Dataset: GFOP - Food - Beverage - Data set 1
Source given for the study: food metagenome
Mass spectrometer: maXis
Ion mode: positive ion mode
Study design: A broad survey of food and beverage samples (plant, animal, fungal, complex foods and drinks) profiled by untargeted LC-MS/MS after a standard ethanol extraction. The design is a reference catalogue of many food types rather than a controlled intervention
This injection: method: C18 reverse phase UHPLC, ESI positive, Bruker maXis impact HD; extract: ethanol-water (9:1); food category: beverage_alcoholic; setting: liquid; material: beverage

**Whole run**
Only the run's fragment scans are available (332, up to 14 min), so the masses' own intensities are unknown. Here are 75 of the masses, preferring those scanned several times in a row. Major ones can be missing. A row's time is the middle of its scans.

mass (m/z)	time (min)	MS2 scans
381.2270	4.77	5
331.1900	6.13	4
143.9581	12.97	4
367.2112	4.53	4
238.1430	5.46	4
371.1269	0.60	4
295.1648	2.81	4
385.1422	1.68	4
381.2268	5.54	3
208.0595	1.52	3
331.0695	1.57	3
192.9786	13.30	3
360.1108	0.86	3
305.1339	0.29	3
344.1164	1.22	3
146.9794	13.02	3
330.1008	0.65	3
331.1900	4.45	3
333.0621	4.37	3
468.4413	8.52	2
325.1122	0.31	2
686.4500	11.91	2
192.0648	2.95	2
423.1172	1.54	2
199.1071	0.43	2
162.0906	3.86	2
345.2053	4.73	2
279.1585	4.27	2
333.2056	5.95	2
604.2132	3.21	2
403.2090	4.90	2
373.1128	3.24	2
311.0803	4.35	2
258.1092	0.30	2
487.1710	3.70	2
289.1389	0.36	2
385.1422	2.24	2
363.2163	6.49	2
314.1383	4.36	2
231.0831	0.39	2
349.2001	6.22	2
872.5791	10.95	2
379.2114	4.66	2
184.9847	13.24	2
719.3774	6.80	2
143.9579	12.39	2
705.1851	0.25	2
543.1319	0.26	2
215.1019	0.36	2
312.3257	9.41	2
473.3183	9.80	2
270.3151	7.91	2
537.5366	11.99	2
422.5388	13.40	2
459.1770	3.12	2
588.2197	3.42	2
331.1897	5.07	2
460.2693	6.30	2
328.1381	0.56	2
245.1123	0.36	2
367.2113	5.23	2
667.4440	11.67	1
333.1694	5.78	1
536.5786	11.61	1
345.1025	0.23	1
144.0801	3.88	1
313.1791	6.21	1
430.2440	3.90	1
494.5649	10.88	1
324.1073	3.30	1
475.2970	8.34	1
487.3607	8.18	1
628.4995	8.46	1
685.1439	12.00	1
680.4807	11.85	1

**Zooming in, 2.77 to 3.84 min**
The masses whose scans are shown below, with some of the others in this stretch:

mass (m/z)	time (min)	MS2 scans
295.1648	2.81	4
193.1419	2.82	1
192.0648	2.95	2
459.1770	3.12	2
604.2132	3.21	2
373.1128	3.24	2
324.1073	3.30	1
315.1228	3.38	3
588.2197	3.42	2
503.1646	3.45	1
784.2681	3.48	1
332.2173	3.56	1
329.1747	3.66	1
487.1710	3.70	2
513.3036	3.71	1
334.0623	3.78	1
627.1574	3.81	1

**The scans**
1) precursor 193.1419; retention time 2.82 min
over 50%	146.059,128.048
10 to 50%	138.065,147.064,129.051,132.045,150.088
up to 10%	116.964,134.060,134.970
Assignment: No formula scored well. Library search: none.

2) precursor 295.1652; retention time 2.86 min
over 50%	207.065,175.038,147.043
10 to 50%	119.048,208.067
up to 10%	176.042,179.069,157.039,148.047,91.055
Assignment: Likely Sinapoylputrescine, COc1cc(C=CC(=O)NCCCCN)cc(OC)c1O (C15H22N2O4, [M+H]+). (p = 0.77).
Structure candidates for C15H22N2O4 [M+H]+, most likely first: 0.77 Sinapoylputrescine, COc1cc(C=CC(=O)NCCCCN)cc(OC)c1O; 0.23 none of these
Peak formulas, by exact mass: 207.065 C11H11O4+ (C4H12N2 lost); 179.069 C10H11O3+; 157.039 C9H5N2O+; 147.043 C9H7O2+ coumaroyl acylium; 119.048 C8H7O+

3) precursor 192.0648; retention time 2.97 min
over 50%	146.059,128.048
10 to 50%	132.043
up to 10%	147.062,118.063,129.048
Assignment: (2-oxo-2,3-dihydro-1H-indol-3-yl)acetic acid, C10H9NO3, [M+H]+, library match (level 2). SMILES O=C(O)CC1C(O)=Nc2ccccc21 The isomer 2-oxo-1,2,3,4-tetrahydroquinoline-4-carboxylic acid (O=C1CC(C(=O)O)c2ccccc2N1) fits about as well. Belongs to Organoheterocyclic compounds > Indoles and derivatives.
Peak formulas, by exact mass: 146.059 C9H8NO+ (CH2O2 lost); 128.048 C9H6N+ (CH2O2 + H2O lost)

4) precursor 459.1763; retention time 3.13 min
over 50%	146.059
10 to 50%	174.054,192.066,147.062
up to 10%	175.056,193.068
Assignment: Ion formula probably C23H27N2O8+. Another ion of the same compound would help confirm this. (p = 0.52).
Peak formulas, by exact mass: 192.066 C13H8N2+•; 174.054 C10H8NO2+; 146.059 C9H8NO+

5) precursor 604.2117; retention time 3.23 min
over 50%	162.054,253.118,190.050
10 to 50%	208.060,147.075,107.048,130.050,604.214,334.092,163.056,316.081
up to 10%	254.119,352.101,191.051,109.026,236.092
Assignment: Low-mass fragments fit 147.075 C5H11N2O3+, 130.050 C5H8NO3+. No formula scored well. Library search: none.

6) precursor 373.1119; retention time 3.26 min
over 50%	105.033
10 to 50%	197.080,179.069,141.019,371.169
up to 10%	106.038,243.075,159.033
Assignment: Tentatively O=C(OCC(O)COC1OC(C(=O)O)C(O)C(O)C1O)c1ccccc1 or a related isomer (C16H20O10, [M+H]+). (p = 0.60). Class: Organooxygen compounds.
Peak formulas, by exact mass: 197.080 C10H13O4+; 179.069 C10H11O3+; 105.033 C7H5O+

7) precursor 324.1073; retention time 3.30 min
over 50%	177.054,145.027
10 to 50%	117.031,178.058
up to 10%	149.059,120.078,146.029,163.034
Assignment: Composition C15H18NO7+; not identified further. (p = 1.00).
Peak formulas, by exact mass: 177.054 C10H9O3+; 149.059 C9H9O2+; 145.027 C9H5O2+

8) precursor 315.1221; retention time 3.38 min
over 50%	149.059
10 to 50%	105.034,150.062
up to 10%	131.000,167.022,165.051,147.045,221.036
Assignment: Likely Diethylene glycol dibenzoate, O=C(OCCOCCOC(=O)c1ccccc1)c1ccccc1 (C18H18O5, [M+H]+). This scan alone may not settle the call. (p = 0.77).
Structure candidates for C18H18O5 [M+H]+, most likely first: 0.77 Diethylene glycol dibenzoate, O=C(OCCOCCOC(=O)c1ccccc1)c1ccccc1; 0.23 none of these
Peak formulas, by exact mass: 149.059 C9H9O2+; 105.034 C7H5O+ benzoyl

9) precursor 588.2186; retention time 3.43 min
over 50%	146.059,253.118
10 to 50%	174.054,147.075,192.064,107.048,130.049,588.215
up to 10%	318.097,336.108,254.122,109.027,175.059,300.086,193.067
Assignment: Low-mass fragments fit 147.075 C5H11N2O3+, 130.049 C5H8NO3+. No formula scored well. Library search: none.

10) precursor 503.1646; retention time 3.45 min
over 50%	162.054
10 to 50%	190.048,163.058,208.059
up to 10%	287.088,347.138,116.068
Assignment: Ion formula probably C27H28NaO8+. Another ion of the same compound would help confirm this. Much of the strong signal is not assigned to this ion.

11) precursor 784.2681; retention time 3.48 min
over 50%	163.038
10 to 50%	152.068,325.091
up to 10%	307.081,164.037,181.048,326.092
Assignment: Ion formula probably C35H46NO19+. (p = 0.64).
Peak formulas, by exact mass: 325.091 C15H17O8+; 307.081 C15H15O7+; 181.048 C9H9O4+; 163.038 C9H7O3+

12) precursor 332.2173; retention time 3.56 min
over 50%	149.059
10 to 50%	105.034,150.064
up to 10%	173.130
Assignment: Ion formula probably C15H30N3O5+. This scan alone may not settle the call. (p = 0.83).
Structure candidates for C15H29N3O5 [M+H]+, most likely first: 0.13 Ser-Leu-Leu, CC(C)CC(NC(=O)C(CC(C)C)NC(=O)C(N)CO)C(=O)O; 0.12 Ser-Ile-Ile, CCC(C)C(NC(=O)C(NC(=O)C(N)CO)C(C)CC)C(=O)O; 0.06 Ser-Ile-Leu, CCC(C)C(NC(=O)C(N)CO)C(=O)NC(CC(C)C)C(=O)O; 0.05 Ser-Leu-Ile, CCC(C)C(NC(=O)C(CC(C)C)NC(=O)C(N)CO)C(=O)O; 0.03 Thr-Val-Ile, CCC(C)C(NC(=O)C(NC(=O)C(N)C(C)O)C(C)C)C(=O)O; 0.61 none of these
Peak formulas, by exact mass: 149.059 C9H9O2+; 105.034 C7H5O+

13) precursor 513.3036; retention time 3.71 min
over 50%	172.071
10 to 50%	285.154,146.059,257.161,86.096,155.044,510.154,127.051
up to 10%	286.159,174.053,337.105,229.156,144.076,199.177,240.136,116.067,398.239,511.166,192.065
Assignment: Likely formula C23H40N6O7 ([M+H]+, ion C23H41N6O7+). (p = 0.96). Class: Polypeptides.
Peak formulas, by exact mass: 285.154 C12H21N4O4+; 192.065 C10H10NO3+; 174.053 C10H8NO2+; 172.071 C6H10N3O3+; 155.044 C6H7N2O3+; 146.059 C9H8NO+; 144.076 C5H10N3O2+; 86.096 C5H12N+

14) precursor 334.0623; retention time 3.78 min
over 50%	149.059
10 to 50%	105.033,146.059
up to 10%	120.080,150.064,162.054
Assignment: Low-mass fragments fit 120.080 C8H10N+. Tentative formulas, best first: C9H20NO8S2+ 0.25. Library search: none.

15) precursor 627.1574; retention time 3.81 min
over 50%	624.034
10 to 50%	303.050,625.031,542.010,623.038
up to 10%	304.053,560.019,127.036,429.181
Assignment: Ion formula probably C27H31O17+. Much of the strong signal is not assigned to this ion.

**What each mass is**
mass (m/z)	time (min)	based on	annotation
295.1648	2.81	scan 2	likely Sinapoylputrescine, C15H22N2O4 [M+H]+
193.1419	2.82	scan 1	unassigned
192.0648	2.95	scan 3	putatively (2-oxo-2,3-dihydro-1H-indol-3-yl)acetic acid or an isomer, C10H9NO3 [M+H]+
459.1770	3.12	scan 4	tentatively C23H27N2O8+
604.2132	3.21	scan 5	unassigned
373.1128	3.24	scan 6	tentatively O=C(OCC(O)COC1OC(C(=O)O)C(O)C(O)C1O)c1ccccc1 or an isomer, C16H20O10 [M+H]+
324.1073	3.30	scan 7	C15H18NO7+
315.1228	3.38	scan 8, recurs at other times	likely Diethylene glycol dibenzoate, C18H18O5 [M+H]+, usually a lab contaminant (perhaps background, or a peak's tail)
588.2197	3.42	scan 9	unassigned
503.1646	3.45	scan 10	tentatively C27H28NaO8+ (the spectrum may be mixed)
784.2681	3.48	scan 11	tentatively C35H46NO19+
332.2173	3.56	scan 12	tentatively C15H30N3O5+
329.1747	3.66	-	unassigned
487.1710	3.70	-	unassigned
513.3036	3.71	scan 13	probably C23H40N6O7 [M+H]+
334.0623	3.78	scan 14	unassigned
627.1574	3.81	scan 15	tentatively C27H31O17+ (the spectrum may be mixed)